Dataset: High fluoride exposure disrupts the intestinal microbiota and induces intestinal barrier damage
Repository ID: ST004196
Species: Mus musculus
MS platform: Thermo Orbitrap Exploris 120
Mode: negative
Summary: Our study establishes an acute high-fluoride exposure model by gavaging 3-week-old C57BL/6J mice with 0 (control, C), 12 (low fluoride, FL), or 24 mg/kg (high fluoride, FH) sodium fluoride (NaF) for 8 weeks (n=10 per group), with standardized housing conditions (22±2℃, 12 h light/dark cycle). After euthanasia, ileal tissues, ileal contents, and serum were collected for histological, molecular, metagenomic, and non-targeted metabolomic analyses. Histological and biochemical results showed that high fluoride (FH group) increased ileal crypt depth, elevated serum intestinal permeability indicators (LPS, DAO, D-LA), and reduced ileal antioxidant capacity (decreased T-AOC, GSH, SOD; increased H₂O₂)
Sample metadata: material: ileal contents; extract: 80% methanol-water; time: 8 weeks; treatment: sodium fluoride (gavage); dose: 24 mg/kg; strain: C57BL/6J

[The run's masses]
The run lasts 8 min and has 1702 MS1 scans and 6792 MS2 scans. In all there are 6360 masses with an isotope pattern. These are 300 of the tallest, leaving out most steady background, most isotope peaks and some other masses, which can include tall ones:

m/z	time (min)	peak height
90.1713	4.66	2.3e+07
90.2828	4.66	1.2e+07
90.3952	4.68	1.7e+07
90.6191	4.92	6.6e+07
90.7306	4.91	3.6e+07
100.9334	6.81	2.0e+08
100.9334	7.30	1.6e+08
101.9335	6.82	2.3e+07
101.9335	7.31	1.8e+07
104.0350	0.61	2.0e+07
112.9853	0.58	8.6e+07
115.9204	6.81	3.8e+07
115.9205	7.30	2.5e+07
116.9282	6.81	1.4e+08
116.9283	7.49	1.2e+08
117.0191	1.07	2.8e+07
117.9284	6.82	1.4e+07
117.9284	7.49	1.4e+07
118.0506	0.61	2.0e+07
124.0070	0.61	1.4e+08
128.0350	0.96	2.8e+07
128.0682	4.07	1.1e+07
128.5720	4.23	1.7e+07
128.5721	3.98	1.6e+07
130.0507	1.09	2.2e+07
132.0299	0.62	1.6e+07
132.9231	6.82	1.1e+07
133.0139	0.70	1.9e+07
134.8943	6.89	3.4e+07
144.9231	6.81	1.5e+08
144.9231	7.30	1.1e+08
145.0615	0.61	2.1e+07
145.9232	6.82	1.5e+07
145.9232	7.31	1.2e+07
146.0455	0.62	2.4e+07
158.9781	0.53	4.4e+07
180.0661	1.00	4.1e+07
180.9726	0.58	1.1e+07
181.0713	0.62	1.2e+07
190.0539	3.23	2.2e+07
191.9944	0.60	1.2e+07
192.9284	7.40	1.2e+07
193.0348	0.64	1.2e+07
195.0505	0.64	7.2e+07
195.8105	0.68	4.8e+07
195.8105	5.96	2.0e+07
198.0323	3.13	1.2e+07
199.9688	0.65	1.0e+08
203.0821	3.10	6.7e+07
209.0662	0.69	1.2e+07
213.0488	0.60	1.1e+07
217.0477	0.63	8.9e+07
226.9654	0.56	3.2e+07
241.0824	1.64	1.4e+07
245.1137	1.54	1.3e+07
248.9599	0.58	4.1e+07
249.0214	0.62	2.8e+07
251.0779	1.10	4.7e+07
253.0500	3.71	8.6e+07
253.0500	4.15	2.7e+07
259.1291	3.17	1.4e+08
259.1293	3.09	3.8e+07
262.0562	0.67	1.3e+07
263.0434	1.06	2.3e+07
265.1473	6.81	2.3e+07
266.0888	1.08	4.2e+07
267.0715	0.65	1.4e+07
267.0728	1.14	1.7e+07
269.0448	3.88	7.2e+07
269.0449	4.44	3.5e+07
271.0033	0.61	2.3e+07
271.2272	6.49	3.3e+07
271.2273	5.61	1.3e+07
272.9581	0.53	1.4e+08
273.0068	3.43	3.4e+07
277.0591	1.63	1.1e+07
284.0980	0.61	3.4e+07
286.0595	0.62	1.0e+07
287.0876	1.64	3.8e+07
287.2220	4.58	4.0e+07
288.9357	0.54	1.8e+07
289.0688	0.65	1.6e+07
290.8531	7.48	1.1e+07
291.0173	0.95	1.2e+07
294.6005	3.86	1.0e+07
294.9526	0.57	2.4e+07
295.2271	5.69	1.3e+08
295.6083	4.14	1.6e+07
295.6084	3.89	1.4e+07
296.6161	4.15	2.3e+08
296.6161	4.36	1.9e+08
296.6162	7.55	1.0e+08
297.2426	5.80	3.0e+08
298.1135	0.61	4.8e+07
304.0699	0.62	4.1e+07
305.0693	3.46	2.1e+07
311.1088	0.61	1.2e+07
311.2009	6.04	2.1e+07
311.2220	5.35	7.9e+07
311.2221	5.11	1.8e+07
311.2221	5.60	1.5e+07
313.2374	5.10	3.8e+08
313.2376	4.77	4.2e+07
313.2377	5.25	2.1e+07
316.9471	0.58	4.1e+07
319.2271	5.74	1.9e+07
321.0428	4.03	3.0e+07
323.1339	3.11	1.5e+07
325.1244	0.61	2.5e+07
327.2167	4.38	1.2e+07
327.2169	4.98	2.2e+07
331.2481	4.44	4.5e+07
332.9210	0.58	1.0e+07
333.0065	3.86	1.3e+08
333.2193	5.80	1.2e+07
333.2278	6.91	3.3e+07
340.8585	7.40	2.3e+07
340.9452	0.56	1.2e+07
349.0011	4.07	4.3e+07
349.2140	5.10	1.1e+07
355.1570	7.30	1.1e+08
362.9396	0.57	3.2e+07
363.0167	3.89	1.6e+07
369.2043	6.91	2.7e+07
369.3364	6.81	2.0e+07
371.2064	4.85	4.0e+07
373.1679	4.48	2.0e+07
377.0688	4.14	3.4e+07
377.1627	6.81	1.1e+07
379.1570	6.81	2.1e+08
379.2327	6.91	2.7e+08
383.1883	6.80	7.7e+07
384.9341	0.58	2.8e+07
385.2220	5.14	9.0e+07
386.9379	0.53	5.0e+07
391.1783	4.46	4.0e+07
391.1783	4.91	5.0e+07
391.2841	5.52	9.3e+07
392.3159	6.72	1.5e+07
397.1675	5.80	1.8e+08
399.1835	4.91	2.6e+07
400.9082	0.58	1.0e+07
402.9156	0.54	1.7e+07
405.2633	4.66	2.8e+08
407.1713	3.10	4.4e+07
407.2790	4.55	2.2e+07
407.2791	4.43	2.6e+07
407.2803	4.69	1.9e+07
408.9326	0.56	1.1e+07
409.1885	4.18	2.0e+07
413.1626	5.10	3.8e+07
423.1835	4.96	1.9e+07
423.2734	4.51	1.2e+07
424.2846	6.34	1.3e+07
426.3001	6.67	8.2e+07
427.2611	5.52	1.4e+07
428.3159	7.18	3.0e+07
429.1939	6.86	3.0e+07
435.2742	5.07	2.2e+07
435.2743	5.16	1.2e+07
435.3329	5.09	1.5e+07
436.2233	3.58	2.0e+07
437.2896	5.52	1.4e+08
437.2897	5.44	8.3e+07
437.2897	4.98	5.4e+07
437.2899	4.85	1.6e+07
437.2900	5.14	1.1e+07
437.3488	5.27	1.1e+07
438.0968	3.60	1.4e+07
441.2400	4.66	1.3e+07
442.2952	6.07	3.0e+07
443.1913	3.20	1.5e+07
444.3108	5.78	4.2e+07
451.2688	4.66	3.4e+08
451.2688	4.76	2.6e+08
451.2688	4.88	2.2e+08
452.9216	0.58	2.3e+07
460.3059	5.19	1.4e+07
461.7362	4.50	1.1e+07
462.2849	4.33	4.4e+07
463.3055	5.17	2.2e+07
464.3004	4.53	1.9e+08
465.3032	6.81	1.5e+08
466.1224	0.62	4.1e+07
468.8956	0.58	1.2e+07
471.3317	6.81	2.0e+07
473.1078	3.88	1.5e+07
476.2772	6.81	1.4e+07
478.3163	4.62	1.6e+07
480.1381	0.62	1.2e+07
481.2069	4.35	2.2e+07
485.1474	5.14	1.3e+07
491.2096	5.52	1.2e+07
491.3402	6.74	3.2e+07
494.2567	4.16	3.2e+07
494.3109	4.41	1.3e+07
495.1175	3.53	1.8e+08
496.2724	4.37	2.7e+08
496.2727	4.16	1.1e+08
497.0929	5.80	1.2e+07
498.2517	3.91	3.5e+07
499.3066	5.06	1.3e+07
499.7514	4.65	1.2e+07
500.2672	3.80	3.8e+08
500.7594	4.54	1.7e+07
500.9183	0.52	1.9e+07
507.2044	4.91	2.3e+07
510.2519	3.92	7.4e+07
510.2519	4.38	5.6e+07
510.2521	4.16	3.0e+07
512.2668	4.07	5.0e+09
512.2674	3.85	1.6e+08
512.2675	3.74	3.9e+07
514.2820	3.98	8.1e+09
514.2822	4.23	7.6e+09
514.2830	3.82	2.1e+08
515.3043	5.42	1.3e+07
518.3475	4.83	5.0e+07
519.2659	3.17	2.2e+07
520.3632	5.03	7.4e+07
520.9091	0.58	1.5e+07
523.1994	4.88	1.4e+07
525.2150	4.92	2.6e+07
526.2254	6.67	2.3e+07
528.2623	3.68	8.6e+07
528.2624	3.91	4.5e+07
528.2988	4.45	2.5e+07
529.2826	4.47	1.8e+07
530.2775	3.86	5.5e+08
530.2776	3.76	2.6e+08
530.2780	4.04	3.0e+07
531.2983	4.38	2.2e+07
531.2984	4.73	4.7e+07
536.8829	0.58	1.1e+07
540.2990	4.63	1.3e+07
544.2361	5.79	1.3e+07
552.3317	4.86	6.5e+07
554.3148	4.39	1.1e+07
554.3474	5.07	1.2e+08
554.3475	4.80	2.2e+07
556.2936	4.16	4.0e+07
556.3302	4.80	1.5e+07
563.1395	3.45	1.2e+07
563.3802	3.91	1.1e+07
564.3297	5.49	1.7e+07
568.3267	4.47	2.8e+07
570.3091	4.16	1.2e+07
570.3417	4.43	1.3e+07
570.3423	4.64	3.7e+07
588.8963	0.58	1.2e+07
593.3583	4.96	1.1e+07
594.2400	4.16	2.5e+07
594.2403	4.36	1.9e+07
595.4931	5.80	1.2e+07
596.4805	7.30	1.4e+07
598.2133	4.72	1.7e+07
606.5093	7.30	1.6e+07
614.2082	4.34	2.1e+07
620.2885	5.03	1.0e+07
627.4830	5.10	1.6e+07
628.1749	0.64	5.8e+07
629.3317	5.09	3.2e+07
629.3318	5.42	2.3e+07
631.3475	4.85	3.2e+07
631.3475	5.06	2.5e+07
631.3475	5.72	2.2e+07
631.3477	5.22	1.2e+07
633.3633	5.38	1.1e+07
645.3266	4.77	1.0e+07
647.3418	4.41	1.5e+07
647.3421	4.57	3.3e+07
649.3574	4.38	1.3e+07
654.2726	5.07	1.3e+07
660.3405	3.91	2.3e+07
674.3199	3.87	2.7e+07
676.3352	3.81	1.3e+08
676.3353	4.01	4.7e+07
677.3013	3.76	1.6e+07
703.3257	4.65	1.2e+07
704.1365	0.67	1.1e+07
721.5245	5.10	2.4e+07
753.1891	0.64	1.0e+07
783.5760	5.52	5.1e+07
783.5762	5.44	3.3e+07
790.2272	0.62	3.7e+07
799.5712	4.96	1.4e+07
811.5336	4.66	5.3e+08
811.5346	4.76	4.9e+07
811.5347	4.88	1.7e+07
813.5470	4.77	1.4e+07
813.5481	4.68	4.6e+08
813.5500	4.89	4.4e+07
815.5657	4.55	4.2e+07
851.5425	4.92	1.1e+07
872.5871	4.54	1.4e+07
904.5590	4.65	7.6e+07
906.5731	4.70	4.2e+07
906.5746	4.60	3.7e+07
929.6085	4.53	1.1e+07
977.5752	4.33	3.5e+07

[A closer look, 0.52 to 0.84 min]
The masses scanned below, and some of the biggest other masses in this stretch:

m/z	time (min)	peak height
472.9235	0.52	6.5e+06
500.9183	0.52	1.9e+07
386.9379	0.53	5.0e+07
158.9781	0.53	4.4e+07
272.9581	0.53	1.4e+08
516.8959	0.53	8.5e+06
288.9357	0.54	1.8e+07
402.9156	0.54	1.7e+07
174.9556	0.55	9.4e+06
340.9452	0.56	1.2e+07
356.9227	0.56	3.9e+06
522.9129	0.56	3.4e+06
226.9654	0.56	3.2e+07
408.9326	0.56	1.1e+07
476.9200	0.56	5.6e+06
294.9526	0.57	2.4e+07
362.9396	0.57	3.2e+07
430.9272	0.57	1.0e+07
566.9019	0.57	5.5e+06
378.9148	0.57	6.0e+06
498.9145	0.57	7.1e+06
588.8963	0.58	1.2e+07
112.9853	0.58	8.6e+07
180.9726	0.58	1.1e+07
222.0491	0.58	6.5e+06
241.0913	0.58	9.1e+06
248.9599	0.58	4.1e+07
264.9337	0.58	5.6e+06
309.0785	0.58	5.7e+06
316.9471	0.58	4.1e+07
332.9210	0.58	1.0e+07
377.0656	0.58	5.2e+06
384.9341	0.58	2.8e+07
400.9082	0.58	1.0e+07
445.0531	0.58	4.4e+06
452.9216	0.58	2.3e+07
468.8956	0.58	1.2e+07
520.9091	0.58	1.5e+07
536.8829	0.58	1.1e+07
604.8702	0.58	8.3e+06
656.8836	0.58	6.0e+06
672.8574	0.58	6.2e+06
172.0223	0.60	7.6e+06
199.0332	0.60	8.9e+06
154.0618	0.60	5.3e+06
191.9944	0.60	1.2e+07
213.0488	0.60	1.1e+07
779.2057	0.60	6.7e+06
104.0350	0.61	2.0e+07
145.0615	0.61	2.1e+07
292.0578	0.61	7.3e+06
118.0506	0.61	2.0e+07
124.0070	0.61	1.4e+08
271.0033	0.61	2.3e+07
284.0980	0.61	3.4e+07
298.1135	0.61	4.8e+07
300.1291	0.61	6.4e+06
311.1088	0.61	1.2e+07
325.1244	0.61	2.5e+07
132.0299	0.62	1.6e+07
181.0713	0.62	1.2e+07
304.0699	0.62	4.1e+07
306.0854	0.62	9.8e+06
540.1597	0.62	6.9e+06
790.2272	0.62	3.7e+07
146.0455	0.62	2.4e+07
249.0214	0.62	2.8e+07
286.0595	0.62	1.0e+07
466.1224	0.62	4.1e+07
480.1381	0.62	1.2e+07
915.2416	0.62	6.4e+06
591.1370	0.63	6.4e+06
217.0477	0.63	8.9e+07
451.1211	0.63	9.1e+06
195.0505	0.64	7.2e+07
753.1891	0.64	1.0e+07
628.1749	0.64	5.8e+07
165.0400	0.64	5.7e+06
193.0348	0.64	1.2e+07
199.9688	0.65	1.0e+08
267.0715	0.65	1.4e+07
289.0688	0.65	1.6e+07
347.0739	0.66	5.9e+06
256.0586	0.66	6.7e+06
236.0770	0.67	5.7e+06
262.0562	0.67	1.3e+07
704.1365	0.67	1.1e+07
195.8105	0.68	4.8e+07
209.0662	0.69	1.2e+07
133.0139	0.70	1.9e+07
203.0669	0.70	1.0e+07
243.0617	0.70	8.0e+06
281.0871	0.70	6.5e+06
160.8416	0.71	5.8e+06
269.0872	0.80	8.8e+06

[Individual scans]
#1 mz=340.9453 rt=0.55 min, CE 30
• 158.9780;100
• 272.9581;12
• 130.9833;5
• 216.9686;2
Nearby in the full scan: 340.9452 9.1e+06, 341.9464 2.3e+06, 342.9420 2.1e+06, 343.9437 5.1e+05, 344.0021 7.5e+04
Reads as inorganic or metal-containing ion. Confidence 0.80.

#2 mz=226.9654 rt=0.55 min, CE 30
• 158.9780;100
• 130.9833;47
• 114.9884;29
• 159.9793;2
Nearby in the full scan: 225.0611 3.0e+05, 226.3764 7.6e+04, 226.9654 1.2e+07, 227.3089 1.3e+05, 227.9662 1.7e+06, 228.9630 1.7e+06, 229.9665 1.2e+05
Reads as inorganic or metal-containing ion. Confidence 0.80.

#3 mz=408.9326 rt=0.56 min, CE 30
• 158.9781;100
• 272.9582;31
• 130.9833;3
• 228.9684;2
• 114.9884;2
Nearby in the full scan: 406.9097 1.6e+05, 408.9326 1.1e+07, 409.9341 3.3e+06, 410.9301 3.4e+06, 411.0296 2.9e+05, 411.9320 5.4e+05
Reads as inorganic or metal-containing ion. Confidence 0.80.

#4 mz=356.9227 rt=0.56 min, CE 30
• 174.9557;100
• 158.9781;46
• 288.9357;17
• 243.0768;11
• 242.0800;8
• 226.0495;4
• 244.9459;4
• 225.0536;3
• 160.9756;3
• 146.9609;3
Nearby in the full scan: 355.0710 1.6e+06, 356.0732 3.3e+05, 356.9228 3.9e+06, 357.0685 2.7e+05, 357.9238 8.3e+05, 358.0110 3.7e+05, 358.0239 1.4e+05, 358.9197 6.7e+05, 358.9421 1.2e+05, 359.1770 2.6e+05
Reads as inorganic or metal-containing ion. Confidence 0.80.

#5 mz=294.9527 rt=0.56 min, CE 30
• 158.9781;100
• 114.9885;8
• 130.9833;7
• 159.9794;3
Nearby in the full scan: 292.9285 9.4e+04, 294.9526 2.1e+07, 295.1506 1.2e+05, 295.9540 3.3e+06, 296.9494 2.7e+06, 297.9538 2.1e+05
Reads as inorganic or metal-containing ion. Confidence 0.80.

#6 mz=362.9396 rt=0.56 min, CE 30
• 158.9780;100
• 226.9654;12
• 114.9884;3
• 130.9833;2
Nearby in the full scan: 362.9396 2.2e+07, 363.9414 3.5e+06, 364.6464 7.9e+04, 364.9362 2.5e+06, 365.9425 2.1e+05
Reads as inorganic or metal-containing ion. Confidence 0.80.

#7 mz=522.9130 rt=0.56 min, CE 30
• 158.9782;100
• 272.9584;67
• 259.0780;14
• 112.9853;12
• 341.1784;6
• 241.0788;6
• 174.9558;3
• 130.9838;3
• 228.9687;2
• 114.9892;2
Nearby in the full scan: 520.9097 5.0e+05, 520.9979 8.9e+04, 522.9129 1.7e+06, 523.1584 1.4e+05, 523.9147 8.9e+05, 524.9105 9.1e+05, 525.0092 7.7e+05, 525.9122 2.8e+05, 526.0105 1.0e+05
Reads as inorganic or metal-containing ion. Confidence 0.80.

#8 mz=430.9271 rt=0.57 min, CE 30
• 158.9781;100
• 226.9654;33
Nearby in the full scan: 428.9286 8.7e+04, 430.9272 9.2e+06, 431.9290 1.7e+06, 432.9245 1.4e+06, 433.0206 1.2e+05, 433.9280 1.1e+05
Reads as inorganic or metal-containing ion. Confidence 0.80.

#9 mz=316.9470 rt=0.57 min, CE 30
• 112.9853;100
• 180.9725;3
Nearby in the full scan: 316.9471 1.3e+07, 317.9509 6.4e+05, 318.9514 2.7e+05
Reads as salt cluster ion (C5HO6F6Na2-). Confidence 0.95.

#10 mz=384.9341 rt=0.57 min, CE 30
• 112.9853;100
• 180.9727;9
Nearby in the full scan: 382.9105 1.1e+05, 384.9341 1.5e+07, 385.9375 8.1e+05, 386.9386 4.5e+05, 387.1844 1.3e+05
Reads as salt cluster ion (C6O6F9Na2-). Confidence 0.96.

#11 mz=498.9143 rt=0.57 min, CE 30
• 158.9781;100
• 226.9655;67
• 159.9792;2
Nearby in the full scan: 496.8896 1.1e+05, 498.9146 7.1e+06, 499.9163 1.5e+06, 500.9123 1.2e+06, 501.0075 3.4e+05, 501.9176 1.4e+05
Reads as inorganic or metal-containing ion. Confidence 0.80.

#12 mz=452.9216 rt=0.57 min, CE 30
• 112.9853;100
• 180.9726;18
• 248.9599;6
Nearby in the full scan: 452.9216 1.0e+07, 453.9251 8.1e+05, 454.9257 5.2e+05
Reads as salt cluster ion (C7H7O14Na6-). Confidence 0.91.

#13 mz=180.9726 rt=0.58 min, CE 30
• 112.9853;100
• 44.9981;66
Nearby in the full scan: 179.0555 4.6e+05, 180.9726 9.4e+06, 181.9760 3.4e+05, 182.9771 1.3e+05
Likely Trifluoroacetic acid, O=C(O)C(F)(F)F (C2HF3O2, [M-H+HCOONa]-). Confidence 0.71. Likely class: Carboxylic acids and derivatives. Another ion of the same compound would help confirm this.
Annotated peaks:
  m/z 44.9981 CHO2-
  m/z 112.9853 C2F3O2-

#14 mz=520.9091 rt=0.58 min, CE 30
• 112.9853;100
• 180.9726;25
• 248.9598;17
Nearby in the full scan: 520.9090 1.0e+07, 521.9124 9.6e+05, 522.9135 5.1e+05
Reads as inorganic or metal-containing ion. Confidence 0.80.

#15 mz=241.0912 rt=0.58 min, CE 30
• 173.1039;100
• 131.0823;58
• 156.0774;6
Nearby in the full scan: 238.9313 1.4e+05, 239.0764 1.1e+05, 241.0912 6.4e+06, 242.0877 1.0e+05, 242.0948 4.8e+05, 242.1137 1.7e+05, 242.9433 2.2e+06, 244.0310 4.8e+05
Likely Arginine, NC(N)=NCCCC(N)C(=O)O (C6H14N4O2, [M-H+HCOONa]-). Confidence 0.78. Likely class: Carboxylic acids and derivatives. Another ion of the same compound would help confirm this.
Annotated peaks:
  m/z 131.0823 C5H11N2O2-
  m/z 156.0774 C6H10N3O2-
  m/z 173.1039 C6H13N4O2-

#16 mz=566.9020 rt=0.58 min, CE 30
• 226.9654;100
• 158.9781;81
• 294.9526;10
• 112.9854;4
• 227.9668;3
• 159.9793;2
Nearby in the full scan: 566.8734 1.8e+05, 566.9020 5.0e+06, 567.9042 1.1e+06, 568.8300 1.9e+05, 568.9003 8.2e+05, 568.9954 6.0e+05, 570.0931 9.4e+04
Reads as inorganic or metal-containing ion. Confidence 0.80.

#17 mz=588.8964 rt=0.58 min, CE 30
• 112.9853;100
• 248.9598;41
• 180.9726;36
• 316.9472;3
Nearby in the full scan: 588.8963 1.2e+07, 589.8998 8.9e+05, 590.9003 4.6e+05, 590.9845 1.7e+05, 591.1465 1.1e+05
Reads as inorganic or metal-containing ion. Confidence 0.80.

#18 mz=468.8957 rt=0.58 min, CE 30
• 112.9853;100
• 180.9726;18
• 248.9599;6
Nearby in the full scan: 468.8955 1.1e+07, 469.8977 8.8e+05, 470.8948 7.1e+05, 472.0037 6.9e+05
Reads as salt cluster ion (C7H3O10F6Na3K-). Confidence 0.67.

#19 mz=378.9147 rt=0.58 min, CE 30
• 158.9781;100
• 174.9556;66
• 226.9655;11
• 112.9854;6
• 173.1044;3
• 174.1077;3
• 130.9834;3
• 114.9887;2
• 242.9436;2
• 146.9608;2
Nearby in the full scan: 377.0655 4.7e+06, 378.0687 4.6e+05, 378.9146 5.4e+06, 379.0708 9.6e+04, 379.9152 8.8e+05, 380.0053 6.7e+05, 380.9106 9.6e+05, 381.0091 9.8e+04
Reads as inorganic or metal-containing ion. Confidence 0.80.

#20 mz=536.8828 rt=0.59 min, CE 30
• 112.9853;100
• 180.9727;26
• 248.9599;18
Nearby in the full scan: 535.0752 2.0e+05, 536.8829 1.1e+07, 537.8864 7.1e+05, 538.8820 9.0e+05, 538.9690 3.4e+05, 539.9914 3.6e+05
Reads as inorganic or metal-containing ion. Confidence 0.80.

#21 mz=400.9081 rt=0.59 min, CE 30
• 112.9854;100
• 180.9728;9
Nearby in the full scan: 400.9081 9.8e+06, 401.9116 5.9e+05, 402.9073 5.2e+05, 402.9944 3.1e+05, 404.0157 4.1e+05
Reads as salt cluster ion (C6O6F9NaK-). Confidence 0.94.

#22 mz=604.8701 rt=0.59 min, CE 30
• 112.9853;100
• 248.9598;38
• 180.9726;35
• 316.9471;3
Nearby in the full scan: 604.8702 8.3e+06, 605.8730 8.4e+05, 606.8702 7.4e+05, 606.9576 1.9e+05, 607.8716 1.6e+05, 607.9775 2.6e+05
Reads as inorganic or metal-containing ion. Confidence 0.80.

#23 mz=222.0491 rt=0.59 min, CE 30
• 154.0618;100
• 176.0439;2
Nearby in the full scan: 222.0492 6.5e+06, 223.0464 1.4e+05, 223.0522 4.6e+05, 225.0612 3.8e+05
Likely histidine, NC(Cc1c[nH]cn1)C(=O)O (C6H9N3O2, [M-H+HCOONa]-). Confidence 0.82. Likely class: Carboxylic acids and derivatives. Another ion of the same compound would help confirm this.
Annotated peaks:
  m/z 154.0618 C6H8N3O2-

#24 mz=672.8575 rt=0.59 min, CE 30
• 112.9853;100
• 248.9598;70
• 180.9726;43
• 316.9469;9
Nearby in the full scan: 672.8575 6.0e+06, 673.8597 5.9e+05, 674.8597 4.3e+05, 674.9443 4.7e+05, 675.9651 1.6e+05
Reads as inorganic or metal-containing ion. Confidence 0.80.

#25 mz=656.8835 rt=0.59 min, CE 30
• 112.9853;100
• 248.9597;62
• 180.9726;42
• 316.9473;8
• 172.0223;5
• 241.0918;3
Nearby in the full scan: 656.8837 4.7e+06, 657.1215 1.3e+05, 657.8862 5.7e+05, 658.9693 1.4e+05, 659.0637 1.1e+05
Reads as inorganic or metal-containing ion. Confidence 0.80.

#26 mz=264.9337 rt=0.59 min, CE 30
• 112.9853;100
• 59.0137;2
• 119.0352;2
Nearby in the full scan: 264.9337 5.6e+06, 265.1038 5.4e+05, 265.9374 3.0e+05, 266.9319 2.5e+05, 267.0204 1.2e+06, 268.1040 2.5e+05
Reads as inorganic or metal-containing ion. Confidence 0.65.

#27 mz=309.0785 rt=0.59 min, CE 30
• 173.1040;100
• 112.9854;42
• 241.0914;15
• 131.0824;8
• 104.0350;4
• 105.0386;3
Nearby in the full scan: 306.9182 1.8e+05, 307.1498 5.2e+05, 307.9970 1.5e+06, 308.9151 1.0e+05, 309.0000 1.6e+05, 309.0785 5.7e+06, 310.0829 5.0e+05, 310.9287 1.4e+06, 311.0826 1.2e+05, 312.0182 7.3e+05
Unassigned.

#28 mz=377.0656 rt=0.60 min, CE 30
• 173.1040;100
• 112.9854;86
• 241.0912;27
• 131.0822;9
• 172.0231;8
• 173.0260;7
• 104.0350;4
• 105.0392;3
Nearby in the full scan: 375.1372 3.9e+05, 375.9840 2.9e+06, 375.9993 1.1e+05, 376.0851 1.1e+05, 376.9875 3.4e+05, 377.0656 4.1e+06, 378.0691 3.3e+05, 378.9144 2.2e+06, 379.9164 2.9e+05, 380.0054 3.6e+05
Fragments with one fitting formula: 173.1040 C6H13N4O2-, 131.0822 C5H11N2O2-.

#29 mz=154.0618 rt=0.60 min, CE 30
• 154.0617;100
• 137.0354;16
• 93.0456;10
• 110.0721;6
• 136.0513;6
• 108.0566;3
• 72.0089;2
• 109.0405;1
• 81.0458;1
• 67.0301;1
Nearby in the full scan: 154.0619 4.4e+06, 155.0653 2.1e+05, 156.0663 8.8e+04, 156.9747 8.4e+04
Appears at about the same time as scan 23, and together they fit one molecule, C6H9N3O2, as [M-H+HCOONa]- there and [M-H]- here. [M-H]- of histidine (C6H9N3O2); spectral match. NC(Cc1cnc[nH]1)C(=O)O Stereochemistry is not determined. (Carboxylic acids and derivatives).
Annotated peaks:
  m/z 67.0301 C3H3N2-
  m/z 72.0089 C2H2NO2-
  m/z 81.0458 C4H5N2- (*Cc1cnc[nH]1)
  m/z 93.0456 C5H5N2-
  m/z 108.0566 C5H6N3-
  m/z 109.0405 C5H5N2O-
  m/z 110.0721 C5H8N3-
  m/z 136.0513 C6H6N3O-
  m/z 137.0354 C6H5N2O2-
  m/z 154.0617 C6H8N3O2- precursor

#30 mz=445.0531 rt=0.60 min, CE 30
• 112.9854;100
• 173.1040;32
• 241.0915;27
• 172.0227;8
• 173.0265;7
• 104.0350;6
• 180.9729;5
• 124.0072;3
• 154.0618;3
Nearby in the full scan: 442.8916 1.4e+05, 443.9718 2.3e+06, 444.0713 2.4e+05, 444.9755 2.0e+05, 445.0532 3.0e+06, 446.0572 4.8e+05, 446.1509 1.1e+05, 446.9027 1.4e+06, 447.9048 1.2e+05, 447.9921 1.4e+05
Fragments with one fitting formula: 173.1040 C6H13N4O2-, 104.0350 C3H6NO3-.

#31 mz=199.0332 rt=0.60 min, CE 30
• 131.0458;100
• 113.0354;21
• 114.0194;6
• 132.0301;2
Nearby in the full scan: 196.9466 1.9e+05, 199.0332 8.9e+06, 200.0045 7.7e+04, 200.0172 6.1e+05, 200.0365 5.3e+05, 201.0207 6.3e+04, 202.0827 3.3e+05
Fragments with one fitting formula: 114.0194 C4H4NO3-, 113.0354 C4H5N2O2-.

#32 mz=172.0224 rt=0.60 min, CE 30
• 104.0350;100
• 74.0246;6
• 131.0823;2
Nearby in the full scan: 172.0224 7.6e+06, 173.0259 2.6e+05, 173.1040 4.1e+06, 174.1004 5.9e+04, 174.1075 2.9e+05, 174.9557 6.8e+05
Likely SERINE, NC(CO)C(=O)O (C3H7NO3, [M-H+HCOONa]-). Confidence 0.84. Likely class: Carboxylic acids and derivatives. Another ion of the same compound would help confirm this.
Annotated peaks:
  m/z 74.0246 C2H4NO2- glycinate
  m/z 104.0350 C3H6NO3-

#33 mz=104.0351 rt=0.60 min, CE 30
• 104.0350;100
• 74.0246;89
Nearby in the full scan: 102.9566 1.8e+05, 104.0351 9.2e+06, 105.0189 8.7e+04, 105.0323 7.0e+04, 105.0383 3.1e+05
Elutes with scan 32, and together they fit one molecule, C3H7NO3, as [M-H+HCOONa]- there and [M-H]- here. [M-H]- of C3H7NO3: SERINE, NC(CO)C(=O)O. Confidence 0.91. Likely class: Carboxylic acids and derivatives.
Annotated peaks:
  m/z 74.0246 C2H4NO2- glycinate
  m/z 104.0350 C3H6NO3- precursor
Candidates for C3H7NO3 [M-H]-, with the chance of each:
  SERINE, NC(CO)C(=O)O, p=0.91
  not listed, p=0.09

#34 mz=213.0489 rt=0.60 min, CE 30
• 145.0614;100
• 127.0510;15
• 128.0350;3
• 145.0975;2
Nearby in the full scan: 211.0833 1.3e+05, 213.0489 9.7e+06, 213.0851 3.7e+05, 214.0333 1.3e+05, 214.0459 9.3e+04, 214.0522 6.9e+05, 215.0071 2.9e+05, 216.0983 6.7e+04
Likely Glutamine, NC(=O)CCC(N)C(=O)O (C5H10N2O3, [M-H+HCOONa]-). Confidence 0.84. Likely class: Carboxylic acids and derivatives. Another ion of the same compound would help confirm this.
Annotated peaks:
  m/z 127.0510 C5H7N2O2- (*C(=O)C(N)CCC(N)=O)
  m/z 145.0614 C5H9N2O3-

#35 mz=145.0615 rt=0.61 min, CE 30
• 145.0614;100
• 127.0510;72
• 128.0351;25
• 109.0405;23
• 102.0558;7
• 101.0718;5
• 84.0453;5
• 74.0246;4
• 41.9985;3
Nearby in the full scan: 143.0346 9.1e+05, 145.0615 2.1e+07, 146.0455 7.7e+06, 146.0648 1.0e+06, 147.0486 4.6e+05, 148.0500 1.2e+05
Elutes with scan 34, and the two masses fit one molecule, C5H10N2O3, as [M-H+HCOONa]- there and [M-H]- here. Glutamine, C5H10N2O3, [M-H]-, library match (level 2). SMILES C(CC(N)=O)C(N)C(=O)O The isomer Ala-gly (CC(N)C(O)=NCC(=O)O) fits about as well. Belongs to Organic acids and derivatives / Carboxylic acids and derivatives.
Annotated peaks:
  m/z 74.0246 C2H4NO2-
  m/z 84.0453 C4H6NO-
  m/z 101.0718 C4H9N2O-
  m/z 109.0405 C5H5N2O-
  m/z 127.0510 C5H7N2O2-
  m/z 128.0351 C5H6NO3-
  m/z 145.0614 C5H9N2O3- precursor

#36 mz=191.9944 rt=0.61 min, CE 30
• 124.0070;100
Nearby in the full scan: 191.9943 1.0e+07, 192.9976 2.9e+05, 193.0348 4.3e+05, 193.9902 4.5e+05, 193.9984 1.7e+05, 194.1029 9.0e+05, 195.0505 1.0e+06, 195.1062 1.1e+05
[M-H+HCOONa]- of C2H7NO3S: Taurine, NCCS(=O)(=O)O. Confidence 0.90. Likely class: Organic sulfonic acids and derivatives. Another ion of the same compound would help confirm this.
Annotated peaks:
  m/z 124.0070 C2H6NO3S- taurine

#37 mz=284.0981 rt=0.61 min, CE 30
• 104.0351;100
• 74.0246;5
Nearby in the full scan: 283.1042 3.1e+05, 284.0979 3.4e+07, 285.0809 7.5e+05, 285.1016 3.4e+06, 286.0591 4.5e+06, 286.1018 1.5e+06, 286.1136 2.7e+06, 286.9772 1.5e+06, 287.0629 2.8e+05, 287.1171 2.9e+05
Ion C9H18NO9-, likely [M-H]- of C9H19NO9; structure open. Confidence 0.84. Likely class: Carboxylic acids and derivatives.
Annotated peaks:
  m/z 74.0246 C2H4NO2-
  m/z 104.0351 C3H6NO3-
Candidates, with the chance of each:
  NC(CO)C(=O)OC(O)C(O)C(O)C(O)C(O)CO as [M-H]- (in silico), p=0.16
  NC(CO)C(=O)OCC(O)C(O)C(O)CO as [M+HCOO]-, p=0.07
  not listed, p=0.77

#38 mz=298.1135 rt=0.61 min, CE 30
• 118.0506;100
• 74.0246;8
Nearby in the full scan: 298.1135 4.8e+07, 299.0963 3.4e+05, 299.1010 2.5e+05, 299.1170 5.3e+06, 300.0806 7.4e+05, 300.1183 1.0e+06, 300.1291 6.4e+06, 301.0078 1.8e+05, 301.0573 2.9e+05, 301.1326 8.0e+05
Ion C10H20NO9-, likely [M+HCOO]- of C9H19NO7; structure open. Confidence 0.75.
Annotated peaks:
  m/z 74.0246 C2H4NO2-
  m/z 118.0506 C4H8NO3-
Candidates for C9H19NO7 [M+HCOO]-, with the chance of each:
  CC(O)C(N)C(=O)OCC(O)C(O)C(O)CO (in silico), p=0.16
  not listed, p=0.84

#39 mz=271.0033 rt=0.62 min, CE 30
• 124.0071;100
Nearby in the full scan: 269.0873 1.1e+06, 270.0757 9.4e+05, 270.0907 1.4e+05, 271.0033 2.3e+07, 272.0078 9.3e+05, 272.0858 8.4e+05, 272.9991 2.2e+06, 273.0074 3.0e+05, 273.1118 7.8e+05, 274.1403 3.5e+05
Appears at about the same time as scan 36, and together they fit one molecule, C2H7NO3S, as [M-H+HCOONa]- there and [2M+Na-2H]- here. The ion is then C4H12N2NaO6S2-.
Annotated peaks:
  m/z 124.0071 C2H6NO3S-

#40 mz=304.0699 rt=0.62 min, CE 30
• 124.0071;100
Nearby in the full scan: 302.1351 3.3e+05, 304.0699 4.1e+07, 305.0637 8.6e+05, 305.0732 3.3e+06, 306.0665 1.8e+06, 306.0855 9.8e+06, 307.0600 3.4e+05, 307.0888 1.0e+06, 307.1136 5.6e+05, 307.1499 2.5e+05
Best ion formula, uncertain: C8H18NO9S-. Another ion of the same compound would help confirm this. Confidence 0.73.
Annotated peaks:
  m/z 124.0071 C2H6NO3S-

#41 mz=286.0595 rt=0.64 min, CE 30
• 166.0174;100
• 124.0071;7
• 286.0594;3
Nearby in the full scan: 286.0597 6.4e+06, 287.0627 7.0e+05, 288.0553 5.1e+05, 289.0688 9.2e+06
Ion C8H16NO8S-, likely [M-H]- of C8H17NO8S; structure open. Confidence 0.75.
Annotated peaks:
  m/z 124.0071 C2H6NO3S-
  m/z 166.0174 C4H8NO4S-
  m/z 286.0594 C8H16NO8S- precursor
Candidates for C8H17NO8S [M-H]-, with the chance of each:
  O=S(=O)(O)CCNC1OC(CO)C(O)C(O)C1O, p=0.11
  O=CC(NCCS(=O)(=O)O)C(O)C(O)C(O)CO (in silico), p=0.06
  O=C(CNCCS(=O)(=O)O)C(O)C(O)C(O)CO, p=0.04
  not listed, p=0.79

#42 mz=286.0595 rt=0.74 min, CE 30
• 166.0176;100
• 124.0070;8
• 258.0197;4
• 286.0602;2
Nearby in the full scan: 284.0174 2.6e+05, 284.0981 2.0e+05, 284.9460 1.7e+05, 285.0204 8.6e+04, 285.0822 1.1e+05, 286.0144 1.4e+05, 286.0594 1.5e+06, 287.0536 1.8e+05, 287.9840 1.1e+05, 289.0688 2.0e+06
Ion C8H16NO8S-, likely [M-H]- of C8H17NO8S; structure open. Confidence 0.74.
Annotated peaks:
  m/z 124.0070 C2H6NO3S-
  m/z 166.0176 C4H8NO4S-
  m/z 286.0602 C8H16NO8S- precursor
Candidates for C8H17NO8S [M-H]-, with the chance of each:
  O=S(=O)(O)CCNC1OC(CO)C(O)C(O)C1O, p=0.11
  O=CC(NCCS(=O)(=O)O)C(O)C(O)C(O)CO (in silico), p=0.06
  O=C(CNCCS(=O)(=O)O)C(O)C(O)C(O)CO, p=0.04
  not listed, p=0.79

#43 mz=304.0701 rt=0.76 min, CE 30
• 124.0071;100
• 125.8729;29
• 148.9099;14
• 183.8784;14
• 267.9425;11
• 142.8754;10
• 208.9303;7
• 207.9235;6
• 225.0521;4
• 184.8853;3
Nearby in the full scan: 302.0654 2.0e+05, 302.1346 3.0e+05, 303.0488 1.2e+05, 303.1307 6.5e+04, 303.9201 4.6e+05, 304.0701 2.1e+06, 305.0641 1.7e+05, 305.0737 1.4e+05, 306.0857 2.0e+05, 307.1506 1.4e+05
Best ion formula, uncertain: C8H18NO9S-. Another ion of the same compound would help confirm this. Confidence 0.73.
Annotated peaks:
  m/z 124.0071 C2H6NO3S-

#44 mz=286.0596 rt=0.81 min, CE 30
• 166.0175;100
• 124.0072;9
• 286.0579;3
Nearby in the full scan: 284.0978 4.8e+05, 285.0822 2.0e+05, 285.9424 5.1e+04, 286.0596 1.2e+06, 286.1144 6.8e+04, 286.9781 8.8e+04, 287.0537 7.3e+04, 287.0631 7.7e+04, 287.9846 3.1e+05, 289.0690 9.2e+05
Ion C8H16NO8S-, likely [M-H]- of C8H17NO8S; structure open. Confidence 0.74.
Annotated peaks:
  m/z 124.0072 C2H6NO3S-
  m/z 166.0175 C4H8NO4S-
  m/z 286.0579 C8H16NO8S- precursor
Candidates for C8H17NO8S [M-H]-, with the chance of each:
  O=S(=O)(O)CCNC1OC(CO)C(O)C(O)C1O, p=0.11
  O=CC(NCCS(=O)(=O)O)C(O)C(O)C(O)CO (in silico), p=0.06
  O=C(CNCCS(=O)(=O)O)C(O)C(O)C(O)CO, p=0.04
  not listed, p=0.79

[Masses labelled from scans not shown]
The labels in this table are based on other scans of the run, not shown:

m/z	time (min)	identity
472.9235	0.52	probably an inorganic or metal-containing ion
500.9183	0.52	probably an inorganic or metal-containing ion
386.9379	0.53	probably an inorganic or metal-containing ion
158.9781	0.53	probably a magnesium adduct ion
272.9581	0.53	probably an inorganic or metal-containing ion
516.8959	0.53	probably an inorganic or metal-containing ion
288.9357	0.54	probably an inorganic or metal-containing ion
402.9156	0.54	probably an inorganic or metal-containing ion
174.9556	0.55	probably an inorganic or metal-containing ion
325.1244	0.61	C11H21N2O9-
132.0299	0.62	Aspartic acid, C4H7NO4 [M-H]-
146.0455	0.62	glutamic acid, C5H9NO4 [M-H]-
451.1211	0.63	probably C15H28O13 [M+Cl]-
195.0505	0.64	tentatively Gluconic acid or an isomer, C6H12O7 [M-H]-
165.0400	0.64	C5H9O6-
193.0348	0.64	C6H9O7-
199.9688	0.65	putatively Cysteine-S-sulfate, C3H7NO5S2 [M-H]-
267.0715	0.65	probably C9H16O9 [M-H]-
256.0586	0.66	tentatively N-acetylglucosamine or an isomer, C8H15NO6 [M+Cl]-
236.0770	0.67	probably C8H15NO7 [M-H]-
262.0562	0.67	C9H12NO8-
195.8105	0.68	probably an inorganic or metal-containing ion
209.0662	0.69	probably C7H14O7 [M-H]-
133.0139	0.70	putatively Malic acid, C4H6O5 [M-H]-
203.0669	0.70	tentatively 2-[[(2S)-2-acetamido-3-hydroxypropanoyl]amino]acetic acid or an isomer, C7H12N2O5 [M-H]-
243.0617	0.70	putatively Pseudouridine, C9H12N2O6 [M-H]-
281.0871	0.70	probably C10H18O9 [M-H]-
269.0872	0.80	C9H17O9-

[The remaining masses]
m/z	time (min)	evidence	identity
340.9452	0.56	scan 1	probably an inorganic or metal-containing ion
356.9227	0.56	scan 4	probably an inorganic or metal-containing ion
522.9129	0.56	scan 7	probably an inorganic or metal-containing ion
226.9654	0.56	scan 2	probably an inorganic or metal-containing ion
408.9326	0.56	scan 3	probably an inorganic or metal-containing ion
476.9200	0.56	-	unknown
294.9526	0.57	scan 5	probably an inorganic or metal-containing ion
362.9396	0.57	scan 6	probably an inorganic or metal-containing ion
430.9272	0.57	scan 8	probably an inorganic or metal-containing ion
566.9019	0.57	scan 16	probably an inorganic or metal-containing ion
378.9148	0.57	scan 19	probably an inorganic or metal-containing ion
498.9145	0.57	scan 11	probably an inorganic or metal-containing ion
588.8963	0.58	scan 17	probably an inorganic or metal-containing ion
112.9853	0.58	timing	probably [M-H]- of the molecule that gives 180.9726 (likely Trifluoroacetic acid), usually a lab contaminant
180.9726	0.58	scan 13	likely Trifluoroacetic acid, C2HF3O2 [M-H+HCOONa]-, usually a lab contaminant
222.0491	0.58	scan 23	likely histidine, C6H9N3O2 [M-H+HCOONa]-
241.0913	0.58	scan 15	likely Arginine, C6H14N4O2 [M-H+HCOONa]-
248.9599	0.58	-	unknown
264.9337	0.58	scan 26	probably an inorganic or metal-containing ion
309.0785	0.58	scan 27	unknown
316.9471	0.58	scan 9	probably a salt cluster ion
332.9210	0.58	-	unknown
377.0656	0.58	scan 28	unknown
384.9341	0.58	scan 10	probably a salt cluster ion
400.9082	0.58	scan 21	probably a salt cluster ion
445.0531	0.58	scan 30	unknown
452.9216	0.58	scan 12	probably a salt cluster ion
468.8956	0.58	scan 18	probably a salt cluster ion
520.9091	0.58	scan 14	probably an inorganic or metal-containing ion
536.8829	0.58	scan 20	probably an inorganic or metal-containing ion
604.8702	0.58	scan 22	probably an inorganic or metal-containing ion
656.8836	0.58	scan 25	probably an inorganic or metal-containing ion
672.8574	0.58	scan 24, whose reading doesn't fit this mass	unknown
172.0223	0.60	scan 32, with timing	probably [M-H+HCOONa]- of the molecule that gives 104.0350 (SERINE)
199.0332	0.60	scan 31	unknown
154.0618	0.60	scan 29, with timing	probably [M-H]- of the molecule that gives 222.0491 (likely histidine)
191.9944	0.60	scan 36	likely Taurine, C2H7NO3S [M-H+HCOONa]-
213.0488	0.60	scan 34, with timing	probably [M-H+HCOONa]- of the molecule that gives 145.0615 (putatively Glutamine or an isomer)
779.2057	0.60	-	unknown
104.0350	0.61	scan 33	SERINE, C3H7NO3 [M-H]-
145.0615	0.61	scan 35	putatively Glutamine or an isomer, C5H10N2O3 [M-H]-
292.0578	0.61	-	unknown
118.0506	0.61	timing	probably an in-source fragment of the molecule that gives 298.1135 (C9H19NO7)
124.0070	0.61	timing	probably [M-H]- of the molecule that gives 191.9944 (likely Taurine)
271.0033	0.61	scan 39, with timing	probably [2M+Na-2H]- of the molecule that gives 191.9944 (likely Taurine)
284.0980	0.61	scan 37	probably C9H19NO9 [M-H]-
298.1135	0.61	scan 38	probably C9H19NO7 [M+HCOO]-
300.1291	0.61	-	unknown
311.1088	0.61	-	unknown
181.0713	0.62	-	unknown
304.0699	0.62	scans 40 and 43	tentatively C8H18NO9S-
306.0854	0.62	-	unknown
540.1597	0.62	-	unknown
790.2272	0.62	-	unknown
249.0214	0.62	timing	probably [2M-H]- of the molecule that gives 191.9944 (likely Taurine)
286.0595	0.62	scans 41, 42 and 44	probably C8H17NO8S [M-H]-
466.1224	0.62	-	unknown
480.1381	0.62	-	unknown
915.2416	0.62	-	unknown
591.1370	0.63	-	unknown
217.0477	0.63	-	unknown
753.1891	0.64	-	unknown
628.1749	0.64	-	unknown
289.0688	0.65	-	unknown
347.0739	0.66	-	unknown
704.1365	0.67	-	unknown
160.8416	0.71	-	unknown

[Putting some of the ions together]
- At 0.58 min, 2 masses probably come from one molecule, likely Trifluoroacetic acid (C2HF3O2), usually a lab contaminant: 180.9726 [M-H+HCOONa]- and 112.9853 [M-H]-.
- At 0.58 min, 2 masses probably come from one molecule, likely histidine (C6H9N3O2): 222.0491 [M-H+HCOONa]- and 154.0618 [M-H]-.
- At 0.60 min, 4 masses probably come from one molecule, likely Taurine (C2H7NO3S): 191.9944 [M-H+HCOONa]-, 124.0070 [M-H]-, 249.0214 [2M-H]- and 271.0033 [2M+Na-2H]-.
- At 0.61 min, 2 masses probably come from one molecule, putatively Glutamine or an isomer (C5H10N2O3): 145.0615 [M-H]- and 213.0488 [M-H+HCOONa]-.
- At 0.61 min, 2 masses probably come from one molecule, SERINE (C3H7NO3): 104.0350 [M-H]- and 172.0223 [M-H+HCOONa]-.
- At 0.61 min, 2 masses probably come from one molecule, C9H19NO7: 298.1135 [M+HCOO]- and 118.0506 fragment.